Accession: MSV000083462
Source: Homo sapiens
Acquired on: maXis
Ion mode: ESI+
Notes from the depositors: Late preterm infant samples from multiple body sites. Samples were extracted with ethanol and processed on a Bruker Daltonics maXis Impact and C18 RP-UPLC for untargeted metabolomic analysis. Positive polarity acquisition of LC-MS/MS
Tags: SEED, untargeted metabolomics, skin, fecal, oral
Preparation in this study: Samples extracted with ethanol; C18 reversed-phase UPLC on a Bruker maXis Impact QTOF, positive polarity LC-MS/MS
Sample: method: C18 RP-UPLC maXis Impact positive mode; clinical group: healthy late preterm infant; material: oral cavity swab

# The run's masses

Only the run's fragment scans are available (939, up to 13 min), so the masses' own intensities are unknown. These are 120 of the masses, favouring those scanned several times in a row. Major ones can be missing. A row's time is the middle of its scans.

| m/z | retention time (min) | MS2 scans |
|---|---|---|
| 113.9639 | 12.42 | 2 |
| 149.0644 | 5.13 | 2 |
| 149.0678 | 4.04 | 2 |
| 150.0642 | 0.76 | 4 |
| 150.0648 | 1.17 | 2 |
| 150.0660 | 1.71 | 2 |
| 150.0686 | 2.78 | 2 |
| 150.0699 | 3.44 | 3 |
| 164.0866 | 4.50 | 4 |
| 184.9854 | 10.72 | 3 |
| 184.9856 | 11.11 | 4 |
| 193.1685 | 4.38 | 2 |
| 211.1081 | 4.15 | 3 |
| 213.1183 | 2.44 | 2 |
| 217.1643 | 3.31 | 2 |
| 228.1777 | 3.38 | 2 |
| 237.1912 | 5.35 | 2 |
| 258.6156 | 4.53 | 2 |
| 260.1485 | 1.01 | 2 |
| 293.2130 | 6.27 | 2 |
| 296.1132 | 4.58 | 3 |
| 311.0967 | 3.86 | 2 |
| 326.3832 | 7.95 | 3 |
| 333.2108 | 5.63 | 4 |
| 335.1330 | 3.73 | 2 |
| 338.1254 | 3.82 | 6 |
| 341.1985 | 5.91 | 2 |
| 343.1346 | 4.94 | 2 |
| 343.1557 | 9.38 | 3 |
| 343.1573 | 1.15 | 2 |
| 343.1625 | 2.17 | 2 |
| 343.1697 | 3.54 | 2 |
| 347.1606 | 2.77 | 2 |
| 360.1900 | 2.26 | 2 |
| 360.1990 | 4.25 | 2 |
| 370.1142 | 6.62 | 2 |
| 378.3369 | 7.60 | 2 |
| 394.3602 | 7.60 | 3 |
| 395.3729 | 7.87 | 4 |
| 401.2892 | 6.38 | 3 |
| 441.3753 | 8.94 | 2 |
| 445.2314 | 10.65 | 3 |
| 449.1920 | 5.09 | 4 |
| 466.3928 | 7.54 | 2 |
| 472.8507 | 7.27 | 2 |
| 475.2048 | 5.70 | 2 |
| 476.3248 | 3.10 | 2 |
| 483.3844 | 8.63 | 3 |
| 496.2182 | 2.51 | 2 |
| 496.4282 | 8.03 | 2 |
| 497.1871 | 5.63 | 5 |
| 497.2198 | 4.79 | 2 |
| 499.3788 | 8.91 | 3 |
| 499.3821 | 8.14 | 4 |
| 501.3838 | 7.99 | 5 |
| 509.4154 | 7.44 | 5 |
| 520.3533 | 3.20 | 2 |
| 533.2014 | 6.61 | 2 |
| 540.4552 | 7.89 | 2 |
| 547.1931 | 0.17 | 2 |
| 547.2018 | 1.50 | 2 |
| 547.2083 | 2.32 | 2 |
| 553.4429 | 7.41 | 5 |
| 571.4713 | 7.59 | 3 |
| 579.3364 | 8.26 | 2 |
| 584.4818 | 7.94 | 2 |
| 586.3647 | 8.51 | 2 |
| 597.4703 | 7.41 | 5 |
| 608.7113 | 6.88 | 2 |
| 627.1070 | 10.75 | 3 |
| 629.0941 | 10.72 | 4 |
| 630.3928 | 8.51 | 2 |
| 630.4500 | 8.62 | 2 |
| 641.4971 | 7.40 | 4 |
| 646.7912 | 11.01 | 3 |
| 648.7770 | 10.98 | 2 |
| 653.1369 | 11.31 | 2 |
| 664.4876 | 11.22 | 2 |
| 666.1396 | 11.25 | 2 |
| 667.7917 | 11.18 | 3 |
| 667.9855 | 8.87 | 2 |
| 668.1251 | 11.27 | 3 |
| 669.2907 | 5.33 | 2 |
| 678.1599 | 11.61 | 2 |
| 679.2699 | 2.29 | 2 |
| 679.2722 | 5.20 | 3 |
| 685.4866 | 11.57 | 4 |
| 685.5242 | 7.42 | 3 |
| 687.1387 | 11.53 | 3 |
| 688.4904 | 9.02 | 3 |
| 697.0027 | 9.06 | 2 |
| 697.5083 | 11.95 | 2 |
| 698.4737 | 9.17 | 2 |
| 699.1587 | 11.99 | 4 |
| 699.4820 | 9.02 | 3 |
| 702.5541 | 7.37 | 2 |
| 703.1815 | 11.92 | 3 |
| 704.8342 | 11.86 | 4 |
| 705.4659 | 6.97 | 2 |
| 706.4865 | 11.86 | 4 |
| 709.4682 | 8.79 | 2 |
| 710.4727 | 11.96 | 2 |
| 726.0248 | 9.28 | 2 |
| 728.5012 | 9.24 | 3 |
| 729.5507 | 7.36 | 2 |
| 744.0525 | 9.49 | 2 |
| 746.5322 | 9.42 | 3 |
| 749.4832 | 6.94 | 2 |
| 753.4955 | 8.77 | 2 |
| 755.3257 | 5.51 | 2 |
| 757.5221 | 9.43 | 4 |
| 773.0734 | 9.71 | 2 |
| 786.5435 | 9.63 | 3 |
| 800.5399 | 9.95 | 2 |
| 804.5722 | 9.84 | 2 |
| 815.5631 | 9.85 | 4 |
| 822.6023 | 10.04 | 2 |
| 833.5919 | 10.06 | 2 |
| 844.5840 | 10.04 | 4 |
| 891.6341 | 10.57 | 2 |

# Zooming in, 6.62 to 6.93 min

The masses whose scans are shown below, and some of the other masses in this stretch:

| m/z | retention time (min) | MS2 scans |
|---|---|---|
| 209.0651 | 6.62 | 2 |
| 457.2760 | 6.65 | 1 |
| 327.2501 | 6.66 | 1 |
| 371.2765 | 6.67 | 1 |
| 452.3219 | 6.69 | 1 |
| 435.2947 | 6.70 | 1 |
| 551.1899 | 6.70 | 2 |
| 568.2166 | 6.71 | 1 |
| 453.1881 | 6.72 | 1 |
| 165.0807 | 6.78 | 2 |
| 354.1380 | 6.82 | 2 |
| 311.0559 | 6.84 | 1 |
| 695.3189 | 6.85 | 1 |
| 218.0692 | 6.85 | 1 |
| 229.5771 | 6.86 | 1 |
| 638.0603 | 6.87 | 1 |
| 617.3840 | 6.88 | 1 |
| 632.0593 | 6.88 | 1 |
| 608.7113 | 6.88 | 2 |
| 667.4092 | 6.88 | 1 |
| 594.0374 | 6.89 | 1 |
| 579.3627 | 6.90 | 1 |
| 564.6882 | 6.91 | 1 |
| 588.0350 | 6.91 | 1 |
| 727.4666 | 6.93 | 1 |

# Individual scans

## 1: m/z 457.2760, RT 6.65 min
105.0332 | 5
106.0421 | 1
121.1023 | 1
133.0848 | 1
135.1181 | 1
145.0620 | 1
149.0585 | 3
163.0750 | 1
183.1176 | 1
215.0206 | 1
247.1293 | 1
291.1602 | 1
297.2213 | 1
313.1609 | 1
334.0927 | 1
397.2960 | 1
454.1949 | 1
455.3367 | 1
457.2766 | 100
Likely formula C22H42O8 ([M+Na]+, ion C22H42NaO8+). A better scan would help confirm this. Estimated probability 0.71.
Peaks: 121.1023 C9H13+; 133.0848 C6H13O3+; 135.1181 C10H15+; 183.1176 C14H15+; 313.1609 C14H26NaO6+; 457.2766 precursor
Candidates for C22H42O8 [M+Na]+, with the chance of each: 0.23 Bis[2-(2-butoxyethoxy)ethyl] hexandioate, CCCCOCCOCCOC(=O)CCCCC(=O)OCCOCCOCCCC; 0.03 bis[2-(2-butoxyethoxy)ethyl] 3-methylpentanedioate, CCCCOCCOCCOC(=O)CC(C)CC(=O)OCCOCCOCCCC; 0.03 bis[2-(2-butoxyethoxy)ethyl] 2,3-dimethylbutanedioate, CCCCOCCOCCOC(=O)C(C)C(C)C(=O)OCCOCCOCCCC; 0.71 not listed

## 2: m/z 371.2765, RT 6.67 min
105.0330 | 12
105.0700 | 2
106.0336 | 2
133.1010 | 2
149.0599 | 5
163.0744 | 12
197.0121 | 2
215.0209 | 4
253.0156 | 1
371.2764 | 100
Tentative composition C21H39O5+. The call may need more than this one scan. Estimated probability 0.54.
Peaks: 105.0330 C7H5O+; 105.0700 C8H9+; 133.1010 C10H13+; 149.0599 C9H9O2+; 163.0744 C10H11O2+; 371.2764 precursor

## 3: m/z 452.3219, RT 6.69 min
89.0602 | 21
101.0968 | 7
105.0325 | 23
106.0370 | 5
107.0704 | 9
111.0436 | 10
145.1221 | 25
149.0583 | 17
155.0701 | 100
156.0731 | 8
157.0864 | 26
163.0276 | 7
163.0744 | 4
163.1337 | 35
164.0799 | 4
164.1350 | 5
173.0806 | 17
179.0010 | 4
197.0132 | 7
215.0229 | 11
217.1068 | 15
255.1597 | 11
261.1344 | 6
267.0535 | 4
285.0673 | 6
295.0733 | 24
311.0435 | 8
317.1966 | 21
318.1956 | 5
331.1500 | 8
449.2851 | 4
Appears at about the same time as scan 1, and the two masses fit one molecule, C22H42O8, as [M+Na]+ there and [M+NH4]+ here. Tentatively Bis[2-(2-butoxyethoxy)ethyl] hexandioate, CCCCOCCOCCOC(=O)CCCCC(=O)OCCOCCOCCCC (C22H42O8, [M+NH4]+). Estimated probability 0.65.
Peaks: 89.0602 C4H9O2+; 101.0968 C6H13O+; 105.0325 C7H5O+; 107.0704 C4H11O3+; 111.0436 C6H7O2+; 145.1221 C8H17O2+; 149.0583 C9H9O2+; 155.0701 C8H11O3+; 157.0864 C8H13O3+; 163.0744 C10H11O2+; 163.1337 C8H19O3+; 173.0806 C8H13O4+; 217.1068 C10H17O5+
Candidates for C22H42O8 [M+NH4]+, with the chance of each: 0.65 Bis[2-(2-butoxyethoxy)ethyl] hexandioate, CCCCOCCOCCOC(=O)CCCCC(=O)OCCOCCOCCCC; 0.05 bis[2-[2-(2-methylpropoxy)ethoxy]ethyl] hexanedioate, CC(C)COCCOCCOC(=O)CCCCC(=O)OCCOCCOCC(C)C; 0.30 not listed

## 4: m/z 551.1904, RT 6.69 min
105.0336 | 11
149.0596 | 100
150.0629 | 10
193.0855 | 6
Composition C30H31O10+; not identified further. Estimated probability 0.96. Likely class: Benzene and substituted derivatives. A better scan would help confirm this.
Peaks: 105.0336 C7H5O+; 149.0596 C9H9O2+; 193.0855 C11H13O3+

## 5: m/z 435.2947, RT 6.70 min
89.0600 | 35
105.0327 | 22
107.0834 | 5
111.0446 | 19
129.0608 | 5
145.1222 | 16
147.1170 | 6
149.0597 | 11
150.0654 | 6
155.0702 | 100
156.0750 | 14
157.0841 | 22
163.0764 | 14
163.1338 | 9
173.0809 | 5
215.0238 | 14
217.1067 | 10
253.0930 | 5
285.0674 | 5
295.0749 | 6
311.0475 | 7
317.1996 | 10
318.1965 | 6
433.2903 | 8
Elutes with scan 3, and the two masses fit one molecule, C22H42O8, as [M+NH4]+ there and [M+H]+ here. [M+H]+ of C22H42O8, probably Bis[2-(2-butoxyethoxy)ethyl] hexandioate, CCCCOCCOCCOC(=O)CCCCC(=O)OCCOCCOCCCC. Estimated probability 0.71.
Peaks: 89.0600 C4H9O2+; 105.0327 C7H5O+; 111.0446 C6H7O2+; 145.1222 C8H17O2+ (*CCOCCOCCCC); 147.1170 C11H15+; 149.0597 C9H9O2+; 155.0702 C8H11O3+; 163.0764 C10H11O2+; 163.1338 C8H19O3+ (*OCCOCCOCCCC); 173.0809 C8H13O4+; 217.1067 C10H17O5+; 253.0930 C9H17O8+; 317.1996 C16H29O6+ (*CCOC(=O)CCCCC(=O)OCCOCCOCCCC)
Candidates for C22H42O8 [M+H]+, with the chance of each: 0.71 Bis[2-(2-butoxyethoxy)ethyl] hexandioate, CCCCOCCOCCOC(=O)CCCCC(=O)OCCOCCOCCCC; 0.05 bis[2-[2-(2-methylpropoxy)ethoxy]ethyl] hexanedioate, CC(C)COCCOCCOC(=O)CCCCC(=O)OCCOCCOCC(C)C; 0.24 not listed

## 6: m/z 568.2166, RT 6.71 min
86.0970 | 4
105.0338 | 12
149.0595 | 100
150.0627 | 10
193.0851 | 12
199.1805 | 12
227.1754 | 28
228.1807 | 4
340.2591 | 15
Likely formula C30H30O10 ([M+NH4]+, ion C30H34NO10+). Estimated probability 0.92. Likely class: Benzene and substituted derivatives. A better scan would help confirm this.
Peaks: 105.0338 C7H5O+; 149.0595 C9H9O2+; 193.0851 C11H13O3+
Candidates for C30H30O10 [M+NH4]+, with the chance of each: 0.14 O=C(OCCOCCOC(=O)c1ccccc1C(=O)OCCOCCOC(=O)c1ccccc1)c1ccccc1 (in silico); 0.05 O=C(OCCOCCOC(=O)c1ccc(C(=O)OCCOCCOC(=O)c2ccccc2)cc1)c1ccccc1 (in silico); 0.81 not listed

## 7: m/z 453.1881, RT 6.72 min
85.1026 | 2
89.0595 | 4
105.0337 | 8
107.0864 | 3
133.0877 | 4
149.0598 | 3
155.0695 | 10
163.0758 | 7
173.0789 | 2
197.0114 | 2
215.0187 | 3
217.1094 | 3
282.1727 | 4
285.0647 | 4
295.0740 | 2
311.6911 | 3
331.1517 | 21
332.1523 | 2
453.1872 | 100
Tentative composition C24H30NaO7+. Estimated probability 0.72.
Peaks: 85.1026 C6H13+; 105.0337 C7H5O+; 107.0864 C8H11+; 149.0598 C9H9O2+; 163.0758 C10H11O2+; 173.0789 C6H14NaO4+; 217.1094 C10H17O5+; 453.1872 precursor
Candidates for C24H30O7 [M+Na]+, with the chance of each: 0.26 CC(COCCOCCOCC(C)OC(=O)c1ccccc1)OC(=O)c1ccccc1; 0.03 O=C(OCCCOCCOCCOCCCOC(=O)c1ccccc1)c1ccccc1 (in silico); 0.71 not listed

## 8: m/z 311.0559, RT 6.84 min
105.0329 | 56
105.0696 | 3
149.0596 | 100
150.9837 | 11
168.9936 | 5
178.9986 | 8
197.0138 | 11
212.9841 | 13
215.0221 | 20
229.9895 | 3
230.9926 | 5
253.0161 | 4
Formula: undetermined. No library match.

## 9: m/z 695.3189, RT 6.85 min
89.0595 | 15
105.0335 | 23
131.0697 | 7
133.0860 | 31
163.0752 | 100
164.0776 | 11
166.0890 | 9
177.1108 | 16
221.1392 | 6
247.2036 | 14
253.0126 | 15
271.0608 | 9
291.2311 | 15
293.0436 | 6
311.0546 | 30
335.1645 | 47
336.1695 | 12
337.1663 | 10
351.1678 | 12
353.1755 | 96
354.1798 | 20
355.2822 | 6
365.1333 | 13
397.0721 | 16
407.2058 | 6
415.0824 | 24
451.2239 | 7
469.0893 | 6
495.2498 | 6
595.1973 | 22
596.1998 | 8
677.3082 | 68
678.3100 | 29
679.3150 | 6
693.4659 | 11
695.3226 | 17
Losses from the precursor: H2O to 677.3082. Low-mass fragments fit 89.0595 C4H9O2+. Commonly read as 89.0595 (polyethylene glycol unit), though other structures fit. Formula candidates: C37H47N2O11+, score 0.20; C40H48NaO9+, score 0.08. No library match.

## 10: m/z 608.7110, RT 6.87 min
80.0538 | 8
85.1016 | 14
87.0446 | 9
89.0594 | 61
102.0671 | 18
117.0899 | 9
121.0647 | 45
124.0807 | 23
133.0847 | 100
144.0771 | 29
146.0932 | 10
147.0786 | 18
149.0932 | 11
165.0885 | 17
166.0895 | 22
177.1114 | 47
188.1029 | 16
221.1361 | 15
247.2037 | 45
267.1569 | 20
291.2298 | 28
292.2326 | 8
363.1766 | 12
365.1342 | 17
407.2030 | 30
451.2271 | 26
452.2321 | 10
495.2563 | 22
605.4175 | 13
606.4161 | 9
Low-mass fragments fit 89.0594 C4H9O2+, 87.0446 C4H7O2+, 85.1016 C6H13+. Commonly read as 89.0594 (polyethylene glycol unit), though other structures fit. Formula: undetermined. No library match.

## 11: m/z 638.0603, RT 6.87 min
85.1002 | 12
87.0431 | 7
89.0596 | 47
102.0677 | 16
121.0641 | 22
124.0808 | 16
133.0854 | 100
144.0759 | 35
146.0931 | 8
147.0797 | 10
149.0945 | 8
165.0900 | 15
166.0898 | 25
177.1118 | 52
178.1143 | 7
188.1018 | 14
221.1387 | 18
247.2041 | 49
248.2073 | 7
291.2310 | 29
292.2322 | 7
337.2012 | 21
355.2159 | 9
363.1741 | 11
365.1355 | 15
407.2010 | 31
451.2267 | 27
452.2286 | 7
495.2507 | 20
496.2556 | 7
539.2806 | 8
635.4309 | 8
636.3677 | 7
Low-mass fragments fit 89.0596 C4H9O2+, 87.0431 C4H7O2+, 85.1002 C6H13+. Commonly read as 89.0596 (polyethylene glycol unit), though other structures fit. Formula: undetermined. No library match.

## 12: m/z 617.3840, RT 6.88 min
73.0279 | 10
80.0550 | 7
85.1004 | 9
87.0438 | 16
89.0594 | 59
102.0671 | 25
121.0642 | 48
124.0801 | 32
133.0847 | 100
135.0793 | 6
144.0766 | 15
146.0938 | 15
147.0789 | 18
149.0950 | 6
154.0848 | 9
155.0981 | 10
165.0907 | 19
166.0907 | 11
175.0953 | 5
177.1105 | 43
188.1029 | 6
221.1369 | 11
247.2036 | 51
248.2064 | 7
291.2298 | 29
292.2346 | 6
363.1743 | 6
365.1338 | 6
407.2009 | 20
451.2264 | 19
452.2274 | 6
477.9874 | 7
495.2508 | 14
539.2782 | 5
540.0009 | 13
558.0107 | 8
Low-mass fragments fit 89.0594 C4H9O2+, 87.0438 C4H7O2+, 85.1004 C6H13+, 73.0279 C3H5O2+. Commonly read as 89.0594 (polyethylene glycol unit), though other structures fit. Formula: undetermined. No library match.

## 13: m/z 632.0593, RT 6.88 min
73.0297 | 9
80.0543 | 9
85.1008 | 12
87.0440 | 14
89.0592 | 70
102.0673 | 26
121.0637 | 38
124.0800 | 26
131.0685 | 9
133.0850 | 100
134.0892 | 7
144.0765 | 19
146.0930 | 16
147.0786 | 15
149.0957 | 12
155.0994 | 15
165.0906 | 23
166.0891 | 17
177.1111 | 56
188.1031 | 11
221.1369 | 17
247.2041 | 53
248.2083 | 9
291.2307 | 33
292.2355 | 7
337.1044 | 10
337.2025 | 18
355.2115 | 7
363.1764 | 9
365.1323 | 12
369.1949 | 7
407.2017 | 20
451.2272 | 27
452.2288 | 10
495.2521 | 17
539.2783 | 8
Low-mass fragments fit 89.0592 C4H9O2+, 87.0440 C4H7O2+, 85.1008 C6H13+, 73.0297 C3H5O2+. Commonly read as 89.0592 (polyethylene glycol unit), though other structures fit. Formula: undetermined. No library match.

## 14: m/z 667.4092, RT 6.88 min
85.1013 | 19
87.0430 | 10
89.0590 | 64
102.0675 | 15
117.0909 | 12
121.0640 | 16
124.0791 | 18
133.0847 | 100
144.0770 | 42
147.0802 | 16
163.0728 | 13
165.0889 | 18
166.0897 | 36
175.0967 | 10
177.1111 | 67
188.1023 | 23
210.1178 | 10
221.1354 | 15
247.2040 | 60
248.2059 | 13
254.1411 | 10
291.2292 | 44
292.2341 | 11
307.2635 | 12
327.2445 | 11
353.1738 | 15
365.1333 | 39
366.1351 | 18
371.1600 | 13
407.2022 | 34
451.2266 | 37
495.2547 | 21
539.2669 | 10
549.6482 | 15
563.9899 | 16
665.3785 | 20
Low-mass fragments fit 89.0590 C4H9O2+, 87.0430 C4H7O2+, 85.1013 C6H13+. Commonly read as 89.0590 (polyethylene glycol unit), though other structures fit. Formula: undetermined. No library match.

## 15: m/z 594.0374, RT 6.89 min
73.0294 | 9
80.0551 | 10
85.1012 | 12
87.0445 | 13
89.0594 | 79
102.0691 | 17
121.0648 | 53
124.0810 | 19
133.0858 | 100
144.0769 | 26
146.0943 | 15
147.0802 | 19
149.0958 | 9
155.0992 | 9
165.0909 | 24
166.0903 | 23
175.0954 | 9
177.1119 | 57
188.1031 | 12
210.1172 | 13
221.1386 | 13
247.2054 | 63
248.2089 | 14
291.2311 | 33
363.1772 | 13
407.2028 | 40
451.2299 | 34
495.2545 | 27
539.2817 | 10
Low-mass fragments fit 89.0594 C4H9O2+, 87.0445 C4H7O2+, 85.1012 C6H13+, 73.0294 C3H5O2+. Commonly read as 89.0594 (polyethylene glycol unit), though other structures fit. Formula: undetermined. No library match.

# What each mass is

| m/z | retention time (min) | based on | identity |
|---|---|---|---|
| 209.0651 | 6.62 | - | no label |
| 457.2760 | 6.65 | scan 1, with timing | probably [M+Na]+ of the molecule that gives 435.2947 (likely Bis[2-(2-butoxyethoxy)ethyl] hexandioate), usually a lab contaminant |
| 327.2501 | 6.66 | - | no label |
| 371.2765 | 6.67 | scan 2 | tentatively C21H39O5+ |
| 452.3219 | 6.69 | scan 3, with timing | probably [M+NH4]+ of the molecule that gives 435.2947 (likely Bis[2-(2-butoxyethoxy)ethyl] hexandioate), usually a lab contaminant |
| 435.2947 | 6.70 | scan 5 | likely Bis[2-(2-butoxyethoxy)ethyl] hexandioate, C22H42O8 [M+H]+, usually a lab contaminant |
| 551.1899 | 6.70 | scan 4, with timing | probably [M+H]+ of the molecule that gives 568.2166 (C30H30O10) |
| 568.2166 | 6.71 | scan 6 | probably C30H30O10 [M+NH4]+ |
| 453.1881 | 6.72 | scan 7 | tentatively C24H30NaO7+ |
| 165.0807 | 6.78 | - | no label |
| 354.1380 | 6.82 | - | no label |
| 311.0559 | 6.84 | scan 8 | no label |
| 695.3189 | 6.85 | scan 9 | no label |
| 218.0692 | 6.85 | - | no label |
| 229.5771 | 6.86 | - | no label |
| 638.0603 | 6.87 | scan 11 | no label |
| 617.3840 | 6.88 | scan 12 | no label |
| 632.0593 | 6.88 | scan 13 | no label |
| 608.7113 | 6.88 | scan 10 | no label |
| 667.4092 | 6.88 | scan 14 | no label |
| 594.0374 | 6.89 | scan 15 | no label |
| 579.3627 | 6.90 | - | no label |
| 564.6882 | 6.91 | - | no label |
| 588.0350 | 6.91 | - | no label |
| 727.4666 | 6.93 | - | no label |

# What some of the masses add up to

- At 6.70 min, 3 masses probably come from one molecule, likely Bis[2-(2-butoxyethoxy)ethyl] hexandioate (C22H42O8), usually a lab contaminant: 435.2947 [M+H]+, 457.2760 [M+Na]+ and 452.3219 [M+NH4]+.
- At 6.71 min, 2 masses probably come from one molecule, C30H30O10: 568.2166 [M+NH4]+ and 551.1899 [M+H]+.